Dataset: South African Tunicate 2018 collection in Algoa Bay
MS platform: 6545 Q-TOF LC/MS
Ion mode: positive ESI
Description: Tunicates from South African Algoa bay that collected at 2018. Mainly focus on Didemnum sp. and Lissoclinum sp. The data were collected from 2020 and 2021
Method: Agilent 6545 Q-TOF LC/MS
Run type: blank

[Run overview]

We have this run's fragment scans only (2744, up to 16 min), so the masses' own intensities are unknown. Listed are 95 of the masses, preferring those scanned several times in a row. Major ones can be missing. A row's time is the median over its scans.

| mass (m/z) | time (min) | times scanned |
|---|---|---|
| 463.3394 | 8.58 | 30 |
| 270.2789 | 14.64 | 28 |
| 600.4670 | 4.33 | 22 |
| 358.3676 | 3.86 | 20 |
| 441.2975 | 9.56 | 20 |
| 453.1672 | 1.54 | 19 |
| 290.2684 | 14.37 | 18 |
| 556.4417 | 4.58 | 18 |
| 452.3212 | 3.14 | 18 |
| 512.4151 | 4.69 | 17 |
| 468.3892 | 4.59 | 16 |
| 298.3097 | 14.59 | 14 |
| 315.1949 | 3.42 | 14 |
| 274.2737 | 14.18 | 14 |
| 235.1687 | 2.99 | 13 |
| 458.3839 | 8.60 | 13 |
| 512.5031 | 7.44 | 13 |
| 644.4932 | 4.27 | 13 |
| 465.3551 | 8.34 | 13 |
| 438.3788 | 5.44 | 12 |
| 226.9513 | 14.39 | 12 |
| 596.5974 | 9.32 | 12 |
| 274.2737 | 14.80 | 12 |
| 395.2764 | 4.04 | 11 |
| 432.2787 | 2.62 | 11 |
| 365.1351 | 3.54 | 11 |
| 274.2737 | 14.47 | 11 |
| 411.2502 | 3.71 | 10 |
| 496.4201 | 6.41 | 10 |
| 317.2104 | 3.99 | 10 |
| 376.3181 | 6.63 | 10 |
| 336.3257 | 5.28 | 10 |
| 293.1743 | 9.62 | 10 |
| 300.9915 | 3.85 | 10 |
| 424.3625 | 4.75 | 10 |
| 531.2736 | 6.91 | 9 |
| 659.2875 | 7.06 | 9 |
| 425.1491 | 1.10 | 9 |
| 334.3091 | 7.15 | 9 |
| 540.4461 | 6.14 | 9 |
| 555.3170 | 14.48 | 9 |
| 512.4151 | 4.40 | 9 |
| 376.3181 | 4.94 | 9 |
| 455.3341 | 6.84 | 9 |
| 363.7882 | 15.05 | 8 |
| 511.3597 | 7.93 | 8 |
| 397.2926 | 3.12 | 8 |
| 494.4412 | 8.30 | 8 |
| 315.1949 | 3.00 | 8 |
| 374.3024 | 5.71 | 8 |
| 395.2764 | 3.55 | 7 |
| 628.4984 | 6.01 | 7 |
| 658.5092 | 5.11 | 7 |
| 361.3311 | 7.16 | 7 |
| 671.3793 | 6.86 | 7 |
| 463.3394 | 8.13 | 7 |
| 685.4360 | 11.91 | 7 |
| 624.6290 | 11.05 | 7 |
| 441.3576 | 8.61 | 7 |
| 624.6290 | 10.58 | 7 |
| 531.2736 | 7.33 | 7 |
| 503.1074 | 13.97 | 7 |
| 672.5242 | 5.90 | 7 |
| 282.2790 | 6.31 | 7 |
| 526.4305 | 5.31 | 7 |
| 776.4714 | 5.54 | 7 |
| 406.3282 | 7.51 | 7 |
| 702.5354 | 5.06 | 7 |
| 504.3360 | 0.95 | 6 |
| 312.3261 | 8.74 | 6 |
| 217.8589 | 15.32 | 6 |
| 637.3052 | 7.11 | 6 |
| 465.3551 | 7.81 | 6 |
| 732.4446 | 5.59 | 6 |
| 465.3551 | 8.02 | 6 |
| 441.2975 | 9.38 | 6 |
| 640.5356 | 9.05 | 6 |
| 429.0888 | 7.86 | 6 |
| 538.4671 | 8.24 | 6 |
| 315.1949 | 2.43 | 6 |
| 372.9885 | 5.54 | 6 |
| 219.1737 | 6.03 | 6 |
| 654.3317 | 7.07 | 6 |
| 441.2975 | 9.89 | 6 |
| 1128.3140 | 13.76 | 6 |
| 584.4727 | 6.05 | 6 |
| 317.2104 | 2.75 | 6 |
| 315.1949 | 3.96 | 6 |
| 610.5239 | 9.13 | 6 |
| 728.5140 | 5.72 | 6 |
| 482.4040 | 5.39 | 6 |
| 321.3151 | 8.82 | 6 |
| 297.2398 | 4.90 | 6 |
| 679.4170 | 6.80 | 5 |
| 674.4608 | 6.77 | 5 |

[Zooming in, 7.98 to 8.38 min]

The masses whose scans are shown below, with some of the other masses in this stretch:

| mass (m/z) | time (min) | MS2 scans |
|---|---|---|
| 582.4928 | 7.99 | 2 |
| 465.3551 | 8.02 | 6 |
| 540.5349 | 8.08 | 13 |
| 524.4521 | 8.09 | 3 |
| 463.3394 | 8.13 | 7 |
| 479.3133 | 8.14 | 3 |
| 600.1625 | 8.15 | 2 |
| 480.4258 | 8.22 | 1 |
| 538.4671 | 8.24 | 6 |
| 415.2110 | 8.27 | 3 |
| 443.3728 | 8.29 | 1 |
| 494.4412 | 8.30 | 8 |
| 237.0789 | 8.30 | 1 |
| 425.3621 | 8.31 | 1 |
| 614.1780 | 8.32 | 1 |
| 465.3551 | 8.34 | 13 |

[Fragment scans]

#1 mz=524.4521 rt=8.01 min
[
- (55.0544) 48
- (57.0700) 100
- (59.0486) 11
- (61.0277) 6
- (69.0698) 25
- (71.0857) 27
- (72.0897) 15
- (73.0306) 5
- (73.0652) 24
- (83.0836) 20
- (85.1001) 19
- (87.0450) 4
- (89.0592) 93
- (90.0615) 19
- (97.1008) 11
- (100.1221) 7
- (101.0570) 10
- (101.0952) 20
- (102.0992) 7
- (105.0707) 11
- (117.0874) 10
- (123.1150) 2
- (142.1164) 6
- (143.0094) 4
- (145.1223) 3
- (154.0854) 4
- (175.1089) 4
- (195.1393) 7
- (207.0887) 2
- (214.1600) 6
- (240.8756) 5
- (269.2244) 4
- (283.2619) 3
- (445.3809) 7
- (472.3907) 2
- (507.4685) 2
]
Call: C28H62NO7+; most likely C28H58O7 as [M+NH4]+. No structure assigned. (p = 0.70).
Ranked candidates for C28H58O7 [M+NH4]+:
- CCCCCCCCCCCCOCCOCCOCCOCCOCCOCCOCCCC: 52%
- CCCCCCCCCCCCCCCCOCCOCCOCCOCCOCCOCCO: 4%
- none of these: 44%
Peak assignments:
- 55.0544 = C4H7+
- 57.0700 = C4H9+
- 59.0486 = C3H7O+
- 61.0277 = C2H5O2+
- 69.0698 = C5H9+
- 71.0857 = C5H11+
- 73.0652 = C4H9O+
- 87.0450 = C4H7O2+
- 97.1008 = C7H13+
- 101.0952 = C6H13O+
- 105.0707 = C8H9+
- 214.1600 = C15H20N+

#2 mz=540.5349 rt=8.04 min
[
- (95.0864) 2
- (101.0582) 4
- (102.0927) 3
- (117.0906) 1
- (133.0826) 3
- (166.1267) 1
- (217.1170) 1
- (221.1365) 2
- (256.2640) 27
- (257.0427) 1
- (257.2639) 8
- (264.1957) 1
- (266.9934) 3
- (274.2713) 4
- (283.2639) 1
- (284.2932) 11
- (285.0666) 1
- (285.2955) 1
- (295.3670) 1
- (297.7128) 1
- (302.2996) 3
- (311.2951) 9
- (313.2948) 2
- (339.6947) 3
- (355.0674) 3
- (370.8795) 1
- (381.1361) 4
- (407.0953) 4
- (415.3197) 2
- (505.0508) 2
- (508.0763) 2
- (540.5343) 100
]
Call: Ion formula C34H70NO3+; adduct and structure open. (p = 0.97).
Peak assignments:
- 95.0864 = C7H11+
- 117.0906 = C6H13O2+
- 256.2640 = C16H34NO+
- 283.2639 = C18H35O2+
- 284.2932 = C18H38NO+
- 311.2951 = C20H39O2+
- 540.5343 = C34H70NO3+ precursor

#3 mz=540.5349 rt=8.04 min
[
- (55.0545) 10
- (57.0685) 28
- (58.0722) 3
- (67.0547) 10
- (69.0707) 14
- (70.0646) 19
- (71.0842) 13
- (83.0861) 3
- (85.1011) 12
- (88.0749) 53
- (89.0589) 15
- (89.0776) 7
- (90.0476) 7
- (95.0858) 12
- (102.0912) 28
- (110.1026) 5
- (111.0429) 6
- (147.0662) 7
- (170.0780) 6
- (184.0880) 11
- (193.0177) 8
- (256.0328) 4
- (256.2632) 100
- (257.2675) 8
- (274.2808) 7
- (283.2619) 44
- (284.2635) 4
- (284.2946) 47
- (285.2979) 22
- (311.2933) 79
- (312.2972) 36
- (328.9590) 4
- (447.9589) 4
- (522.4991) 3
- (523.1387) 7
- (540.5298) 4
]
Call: Ion formula C34H70NO3+; adduct and structure open. (p = 0.95). Class: Fatty Acyls.
Peak assignments:
- 55.0545 = C4H7+
- 67.0547 = C5H7+
- 69.0707 = C5H9+
- 70.0646 = C4H8N+
- 85.1011 = C6H13+
- 88.0749 = C4H10NO+
- 95.0858 = C7H11+
- 102.0912 = C5H12NO+
- 256.2632 = C16H34NO+
- 283.2619 = C18H35O2+
- 284.2946 = C18H38NO+
- 311.2933 = C20H39O2+
- 540.5298 = C34H70NO3+ precursor

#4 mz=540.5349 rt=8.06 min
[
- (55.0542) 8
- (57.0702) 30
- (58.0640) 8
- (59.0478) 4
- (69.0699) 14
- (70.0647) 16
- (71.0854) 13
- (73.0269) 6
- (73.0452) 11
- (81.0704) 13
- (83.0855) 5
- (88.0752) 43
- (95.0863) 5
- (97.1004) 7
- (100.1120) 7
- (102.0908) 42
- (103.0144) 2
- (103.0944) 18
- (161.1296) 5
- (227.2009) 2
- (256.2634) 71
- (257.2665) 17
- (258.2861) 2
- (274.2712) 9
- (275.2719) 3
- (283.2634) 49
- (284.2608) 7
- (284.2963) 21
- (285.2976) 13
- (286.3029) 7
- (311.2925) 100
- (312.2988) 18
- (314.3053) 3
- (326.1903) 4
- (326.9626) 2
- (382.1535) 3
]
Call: Ion formula C34H70NO3+; adduct and structure open. (p = 0.95). Class: Fatty Acyls.
Peak assignments:
- 55.0542 = C4H7+
- 57.0702 = C4H9+
- 69.0699 = C5H9+
- 70.0647 = C4H8N+
- 71.0854 = C5H11+
- 81.0704 = C6H9+
- 83.0855 = C6H11+
- 88.0752 = C4H10NO+
- 95.0863 = C7H11+
- 97.1004 = C7H13+
- 100.1120 = C6H14N+
- 102.0908 = C5H12NO+
- 256.2634 = C16H34NO+
- 283.2634 = C18H35O2+
- 311.2925 = C20H39O2+

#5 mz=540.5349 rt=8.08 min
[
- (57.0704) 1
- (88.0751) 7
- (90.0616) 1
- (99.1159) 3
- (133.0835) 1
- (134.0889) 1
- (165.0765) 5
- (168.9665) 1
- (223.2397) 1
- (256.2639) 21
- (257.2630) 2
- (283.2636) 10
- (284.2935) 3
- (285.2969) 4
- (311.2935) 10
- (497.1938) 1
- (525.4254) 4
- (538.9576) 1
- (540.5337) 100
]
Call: Ion formula C34H70NO3+; adduct and structure open. (p = 0.99).
Peak assignments:
- 57.0704 = C4H9+
- 88.0751 = C4H10NO+
- 99.1159 = C7H15+
- 256.2639 = C16H34NO+
- 283.2636 = C18H35O2+
- 284.2935 = C18H38NO+
- 311.2935 = C20H39O2+
- 540.5337 = C34H70NO3+ precursor

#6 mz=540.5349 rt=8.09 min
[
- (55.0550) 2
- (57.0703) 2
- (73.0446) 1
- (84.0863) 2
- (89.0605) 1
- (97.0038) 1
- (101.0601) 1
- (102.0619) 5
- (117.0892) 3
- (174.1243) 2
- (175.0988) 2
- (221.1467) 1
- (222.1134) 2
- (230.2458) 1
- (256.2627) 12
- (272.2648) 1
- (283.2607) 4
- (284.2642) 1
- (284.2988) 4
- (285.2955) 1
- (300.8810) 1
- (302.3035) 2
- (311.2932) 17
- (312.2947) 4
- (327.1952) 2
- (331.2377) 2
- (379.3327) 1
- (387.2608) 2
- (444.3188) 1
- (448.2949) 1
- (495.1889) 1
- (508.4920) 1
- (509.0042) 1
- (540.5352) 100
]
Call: Ion formula C34H70NO3+; adduct and structure open. (p = 0.91).
Peak assignments:
- 55.0550 = C4H7+
- 57.0703 = C4H9+
- 101.0601 = C5H9O2+
- 256.2627 = C16H34NO+
- 302.3035 = C18H40NO2+
- 311.2932 = C20H39O2+
- 540.5352 = C34H70NO3+ precursor

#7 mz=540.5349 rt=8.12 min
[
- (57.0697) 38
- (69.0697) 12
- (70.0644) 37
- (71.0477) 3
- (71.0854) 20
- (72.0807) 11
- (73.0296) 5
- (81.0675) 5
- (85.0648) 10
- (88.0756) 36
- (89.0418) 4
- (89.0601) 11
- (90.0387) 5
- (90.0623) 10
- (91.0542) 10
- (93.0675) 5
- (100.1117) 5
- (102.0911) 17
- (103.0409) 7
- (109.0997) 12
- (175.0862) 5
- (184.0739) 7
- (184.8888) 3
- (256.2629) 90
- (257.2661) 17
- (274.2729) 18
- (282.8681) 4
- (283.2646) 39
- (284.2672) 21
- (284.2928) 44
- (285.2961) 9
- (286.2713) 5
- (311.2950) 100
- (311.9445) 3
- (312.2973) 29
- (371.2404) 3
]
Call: Ion formula C34H70NO3+; adduct and structure open. (p = 0.99).
Peak assignments:
- 57.0697 = C4H9+
- 69.0697 = C5H9+
- 70.0644 = C4H8N+
- 71.0854 = C5H11+
- 72.0807 = C4H10N+
- 85.0648 = C5H9O+
- 88.0756 = C4H10NO+
- 91.0542 = C7H7+
- 100.1117 = C6H14N+
- 102.0911 = C5H12NO+
- 256.2629 = C16H34NO+
- 274.2729 = C16H36NO2+
- 283.2646 = C18H35O2+
- 311.2950 = C20H39O2+

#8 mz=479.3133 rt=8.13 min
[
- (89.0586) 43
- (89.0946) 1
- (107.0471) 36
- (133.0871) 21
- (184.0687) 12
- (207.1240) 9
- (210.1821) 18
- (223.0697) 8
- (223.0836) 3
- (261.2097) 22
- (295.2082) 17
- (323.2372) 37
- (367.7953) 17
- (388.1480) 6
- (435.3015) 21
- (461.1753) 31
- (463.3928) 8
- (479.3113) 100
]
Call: Tentative composition C26H48KO5+. This ion alone may not settle the call.

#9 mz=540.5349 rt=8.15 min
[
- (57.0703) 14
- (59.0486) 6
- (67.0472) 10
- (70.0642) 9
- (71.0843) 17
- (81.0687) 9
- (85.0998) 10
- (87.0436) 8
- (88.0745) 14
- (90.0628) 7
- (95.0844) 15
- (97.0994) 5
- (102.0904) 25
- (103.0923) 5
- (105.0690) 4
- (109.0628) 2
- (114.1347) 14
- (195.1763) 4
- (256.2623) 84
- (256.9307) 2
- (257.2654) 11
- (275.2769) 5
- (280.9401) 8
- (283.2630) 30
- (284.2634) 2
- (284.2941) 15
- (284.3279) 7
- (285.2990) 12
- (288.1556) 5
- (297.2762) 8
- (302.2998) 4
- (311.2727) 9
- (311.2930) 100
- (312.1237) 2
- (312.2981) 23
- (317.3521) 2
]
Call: Ion formula C34H70NO3+; adduct and structure open. (p = 0.97). Class: Fatty Acyls.
Peak assignments:
- 57.0703 = C4H9+
- 59.0486 = C3H7O+
- 70.0642 = C4H8N+
- 87.0436 = C4H7O2+
- 102.0904 = C5H12NO+
- 105.0690 = C8H9+
- 256.2623 = C16H34NO+
- 283.2630 = C18H35O2+
- 284.2941 = C18H38NO+
- 311.2930 = C20H39O2+

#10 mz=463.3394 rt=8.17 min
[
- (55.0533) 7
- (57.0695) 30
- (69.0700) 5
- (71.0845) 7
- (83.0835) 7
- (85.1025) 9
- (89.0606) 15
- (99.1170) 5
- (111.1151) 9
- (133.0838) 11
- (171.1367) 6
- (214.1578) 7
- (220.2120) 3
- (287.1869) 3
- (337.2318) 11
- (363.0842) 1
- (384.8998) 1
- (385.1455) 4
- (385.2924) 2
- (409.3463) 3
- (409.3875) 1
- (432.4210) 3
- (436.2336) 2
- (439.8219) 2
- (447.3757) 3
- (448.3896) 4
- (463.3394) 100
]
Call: Tentative composition C26H48NaO5+. This ion alone may not settle the call.

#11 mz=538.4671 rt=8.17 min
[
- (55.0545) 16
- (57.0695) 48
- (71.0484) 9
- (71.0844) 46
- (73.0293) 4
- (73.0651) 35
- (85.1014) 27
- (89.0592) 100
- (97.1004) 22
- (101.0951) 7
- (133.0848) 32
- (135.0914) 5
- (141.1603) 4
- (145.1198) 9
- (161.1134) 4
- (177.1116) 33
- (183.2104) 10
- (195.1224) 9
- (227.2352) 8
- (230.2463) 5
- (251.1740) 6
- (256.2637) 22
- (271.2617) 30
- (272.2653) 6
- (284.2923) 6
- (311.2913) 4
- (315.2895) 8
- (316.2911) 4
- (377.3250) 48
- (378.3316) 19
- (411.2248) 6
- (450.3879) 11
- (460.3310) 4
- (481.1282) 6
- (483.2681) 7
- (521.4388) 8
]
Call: Ion formula C29H64NO7+; adduct and structure open. (p = 0.98). Class: Organooxygen compounds.
Peak assignments:
- 55.0545 = C4H7+
- 57.0695 = C4H9+
- 71.0484 = C4H7O+
- 73.0293 = C3H5O2+
- 73.0651 = C4H9O+
- 85.1014 = C6H13+
- 97.1004 = C7H13+
- 101.0951 = C6H13O+
- 183.2104 = C13H27+
- 195.1224 = C8H19O5+
- 256.2637 = C16H34NO+
- 271.2617 = C17H35O2+
- 377.3250 = C21H45O5+
- 521.4388 = C29H61O7+ (loss of NH3)

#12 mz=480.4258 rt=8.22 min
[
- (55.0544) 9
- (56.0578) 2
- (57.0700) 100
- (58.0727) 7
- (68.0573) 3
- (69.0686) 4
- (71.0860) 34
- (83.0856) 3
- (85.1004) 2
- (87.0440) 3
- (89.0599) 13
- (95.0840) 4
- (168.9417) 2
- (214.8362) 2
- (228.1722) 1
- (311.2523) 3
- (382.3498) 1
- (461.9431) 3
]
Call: C26H58NO6+; most likely C26H54O6 as [M+NH4]+. No structure assigned. A better scan would help confirm this. (p = 0.70).
Ranked candidates for C26H54O6 [M+NH4]+:
- 2-[2-[2-[2-(2-hexadecoxyethoxy)ethoxy]ethoxy]ethoxy]ethanol, CCCCCCCCCCCCCCCCOCCOCCOCCOCCOCCO: 24%
- CCCCCCCCC(CCCCCC)COCCOCCOCCOCCOCCO: 3%
- none of these: 73%
Peak assignments:
- 55.0544 = C4H7+
- 57.0700 = C4H9+
- 71.0860 = C5H11+

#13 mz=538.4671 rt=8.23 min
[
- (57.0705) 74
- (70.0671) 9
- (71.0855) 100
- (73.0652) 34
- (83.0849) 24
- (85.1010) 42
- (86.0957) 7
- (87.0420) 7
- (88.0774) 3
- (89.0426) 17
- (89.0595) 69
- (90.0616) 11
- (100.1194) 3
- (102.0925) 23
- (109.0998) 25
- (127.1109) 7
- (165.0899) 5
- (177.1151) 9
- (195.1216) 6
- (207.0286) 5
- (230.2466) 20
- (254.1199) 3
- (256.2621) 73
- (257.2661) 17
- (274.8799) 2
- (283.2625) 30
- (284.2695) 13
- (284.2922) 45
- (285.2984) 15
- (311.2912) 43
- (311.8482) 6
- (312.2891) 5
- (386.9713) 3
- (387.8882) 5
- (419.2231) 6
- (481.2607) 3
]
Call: Ion formula C29H64NO7+; adduct and structure open. (p = 0.96).
Peak assignments:
- 57.0705 = C4H9+
- 71.0855 = C5H11+
- 73.0652 = C4H9O+
- 83.0849 = C6H11+
- 85.1010 = C6H13+
- 127.1109 = C8H15O+
- 165.0899 = C10H13O2+
- 195.1216 = C8H19O5+
- 230.2466 = C14H32NO+
- 256.2621 = C16H34NO+
- 283.2625 = C18H35O2+

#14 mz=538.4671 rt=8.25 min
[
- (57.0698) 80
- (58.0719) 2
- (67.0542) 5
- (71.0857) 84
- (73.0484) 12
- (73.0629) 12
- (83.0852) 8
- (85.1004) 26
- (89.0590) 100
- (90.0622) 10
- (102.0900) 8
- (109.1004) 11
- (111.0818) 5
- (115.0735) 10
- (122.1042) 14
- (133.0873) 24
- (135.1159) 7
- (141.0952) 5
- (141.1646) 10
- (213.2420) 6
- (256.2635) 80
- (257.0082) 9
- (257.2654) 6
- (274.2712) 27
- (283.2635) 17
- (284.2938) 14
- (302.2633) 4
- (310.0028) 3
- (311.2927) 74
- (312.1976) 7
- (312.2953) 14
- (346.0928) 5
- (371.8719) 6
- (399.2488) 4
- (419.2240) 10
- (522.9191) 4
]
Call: Ion formula C29H64NO7+; adduct and structure open. (p = 0.96).
Peak assignments:
- 57.0698 = C4H9+
- 67.0542 = C5H7+
- 71.0857 = C5H11+
- 83.0852 = C6H11+
- 85.1004 = C6H13+
- 109.1004 = C8H13+
- 135.1159 = C10H15+
- 141.1646 = C10H21+
- 256.2635 = C16H34NO+
- 283.2635 = C18H35O2+
- 284.2938 = C18H38NO+

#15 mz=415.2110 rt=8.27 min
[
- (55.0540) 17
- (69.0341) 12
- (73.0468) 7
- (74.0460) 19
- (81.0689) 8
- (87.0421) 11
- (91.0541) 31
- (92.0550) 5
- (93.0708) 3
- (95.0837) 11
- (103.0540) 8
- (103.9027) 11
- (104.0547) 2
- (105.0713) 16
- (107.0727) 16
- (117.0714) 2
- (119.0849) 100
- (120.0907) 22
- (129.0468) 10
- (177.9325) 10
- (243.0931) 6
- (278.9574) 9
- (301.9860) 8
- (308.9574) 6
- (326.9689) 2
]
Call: Ion formula C24H31O6+; adduct and structure open. (p = 0.93).
Peak assignments:
- 55.0540 = C4H7+
- 69.0341 = C4H5O+
- 81.0689 = C6H9+
- 91.0541 = C7H7+
- 103.0540 = C8H7+
- 119.0849 = C9H11+

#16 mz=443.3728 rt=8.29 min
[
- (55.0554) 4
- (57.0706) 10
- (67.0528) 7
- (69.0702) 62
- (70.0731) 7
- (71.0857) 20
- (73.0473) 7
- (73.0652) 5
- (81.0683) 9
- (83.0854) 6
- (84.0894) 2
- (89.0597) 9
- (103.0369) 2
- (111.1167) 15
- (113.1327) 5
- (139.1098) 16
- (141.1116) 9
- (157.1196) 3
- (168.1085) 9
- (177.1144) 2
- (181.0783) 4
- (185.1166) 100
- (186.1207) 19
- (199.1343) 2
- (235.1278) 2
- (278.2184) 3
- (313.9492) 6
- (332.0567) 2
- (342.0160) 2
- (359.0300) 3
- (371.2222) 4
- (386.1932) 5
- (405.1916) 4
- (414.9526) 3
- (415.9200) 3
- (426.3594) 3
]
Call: C26H51O5+; most likely C26H50O5 as [M+H]+. No structure assigned. (p = 0.93). Class: Fatty Acyls.
Peak assignments:
- 57.0706 = C4H9+
- 69.0702 = C5H9+
- 71.0857 = C5H11+
- 73.0652 = C4H9O+
- 83.0854 = C6H11+
- 111.1167 = C8H15+
- 113.1327 = C8H17+
- 185.1166 = C10H17O3+

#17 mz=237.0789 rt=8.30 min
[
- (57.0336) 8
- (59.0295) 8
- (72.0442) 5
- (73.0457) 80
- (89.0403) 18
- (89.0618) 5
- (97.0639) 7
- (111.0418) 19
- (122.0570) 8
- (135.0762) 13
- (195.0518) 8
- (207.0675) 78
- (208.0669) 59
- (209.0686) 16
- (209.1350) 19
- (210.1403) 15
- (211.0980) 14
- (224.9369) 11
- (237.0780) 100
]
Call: Likely magnesium adduct ion: MgC9H15N3OS+. (p = 0.54)

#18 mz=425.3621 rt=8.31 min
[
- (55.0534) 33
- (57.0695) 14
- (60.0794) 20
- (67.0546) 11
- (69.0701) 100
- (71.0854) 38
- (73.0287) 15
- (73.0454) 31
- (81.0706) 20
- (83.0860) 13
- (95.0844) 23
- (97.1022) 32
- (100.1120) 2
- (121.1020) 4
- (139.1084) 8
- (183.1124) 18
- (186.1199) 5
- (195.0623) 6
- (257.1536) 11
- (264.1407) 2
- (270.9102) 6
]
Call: Tentative composition C26H49O4+. (p = 0.90).
Peak assignments:
- 55.0534 = C4H7+
- 57.0695 = C4H9+
- 67.0546 = C5H7+
- 69.0701 = C5H9+
- 71.0854 = C5H11+
- 73.0287 = C3H5O2+
- 81.0706 = C6H9+
- 83.0860 = C6H11+
- 121.1020 = C9H13+

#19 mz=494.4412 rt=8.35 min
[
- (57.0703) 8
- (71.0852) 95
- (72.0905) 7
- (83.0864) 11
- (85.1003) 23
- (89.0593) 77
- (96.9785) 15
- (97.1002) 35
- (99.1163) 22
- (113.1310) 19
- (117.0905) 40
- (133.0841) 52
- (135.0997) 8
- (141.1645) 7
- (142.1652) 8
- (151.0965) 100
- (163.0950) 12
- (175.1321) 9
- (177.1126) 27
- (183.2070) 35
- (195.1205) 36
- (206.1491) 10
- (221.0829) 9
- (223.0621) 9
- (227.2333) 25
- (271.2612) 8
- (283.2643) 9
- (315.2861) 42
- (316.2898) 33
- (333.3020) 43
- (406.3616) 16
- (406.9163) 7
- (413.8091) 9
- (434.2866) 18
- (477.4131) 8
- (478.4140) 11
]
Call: C27H60NO6+; most likely C27H56O6 as [M+NH4]+. No structure assigned. (p = 0.74).
Ranked candidates for C27H56O6 [M+NH4]+:
- CCCCCCCCCCCCCCCCCOCCOCCOCCOCCOCCO: 27%
- CCCCCCCCCCCCCCCCCCOCC(O)COCCOCCOCCO: 11%
- CCCCCCCCCCOCCOCCOCCOCCOCCOCCCCCCC: 4%
- none of these: 58%
Peak assignments:
- 57.0703 = C4H9+
- 71.0852 = C5H11+
- 83.0864 = C6H11+
- 85.1003 = C6H13+
- 97.1002 = C7H13+
- 99.1163 = C7H15+
- 117.0905 = C6H13O2+
- 141.1645 = C10H21+
- 151.0965 = C6H15O4+
- 175.1321 = C9H19O3+
- 477.4131 = C27H57O6+ (loss of NH3)

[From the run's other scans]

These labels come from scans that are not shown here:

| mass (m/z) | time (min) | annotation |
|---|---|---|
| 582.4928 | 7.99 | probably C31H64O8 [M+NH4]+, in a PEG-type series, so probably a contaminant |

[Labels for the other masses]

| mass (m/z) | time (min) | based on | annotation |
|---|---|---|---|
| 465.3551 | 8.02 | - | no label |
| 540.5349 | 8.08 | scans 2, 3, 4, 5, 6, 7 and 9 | C34H70NO3+ |
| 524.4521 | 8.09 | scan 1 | probably C28H58O7 [M+NH4]+, in a PEG-type series, so probably a contaminant |
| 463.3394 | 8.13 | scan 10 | tentatively C26H48NaO5+ |
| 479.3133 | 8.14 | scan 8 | tentatively C26H48KO5+ |
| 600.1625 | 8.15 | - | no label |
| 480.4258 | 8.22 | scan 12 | probably C26H54O6 [M+NH4]+, in a PEG-type series, so probably a contaminant |
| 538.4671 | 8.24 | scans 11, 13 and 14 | C29H64NO7+, in a PEG-type series, so probably a contaminant |
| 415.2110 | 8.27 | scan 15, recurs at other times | C24H31O6+ (perhaps background, or a peak's tail) |
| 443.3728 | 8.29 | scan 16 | probably C26H50O5 [M+H]+ |
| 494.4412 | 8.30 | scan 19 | probably C27H56O6 [M+NH4]+, in a PEG-type series, so probably a contaminant |
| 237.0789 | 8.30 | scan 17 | probably a magnesium adduct ion |
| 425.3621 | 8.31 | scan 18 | tentatively C26H49O4+ |
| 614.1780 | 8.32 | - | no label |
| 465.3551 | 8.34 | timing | probably [M+Na]+ of the molecule that gives 443.3728 (C26H50O5) |

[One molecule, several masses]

- At 8.29 min, 2 masses probably come from one molecule, C26H50O5: 443.3728 [M+H]+ and 465.3551 [M+Na]+.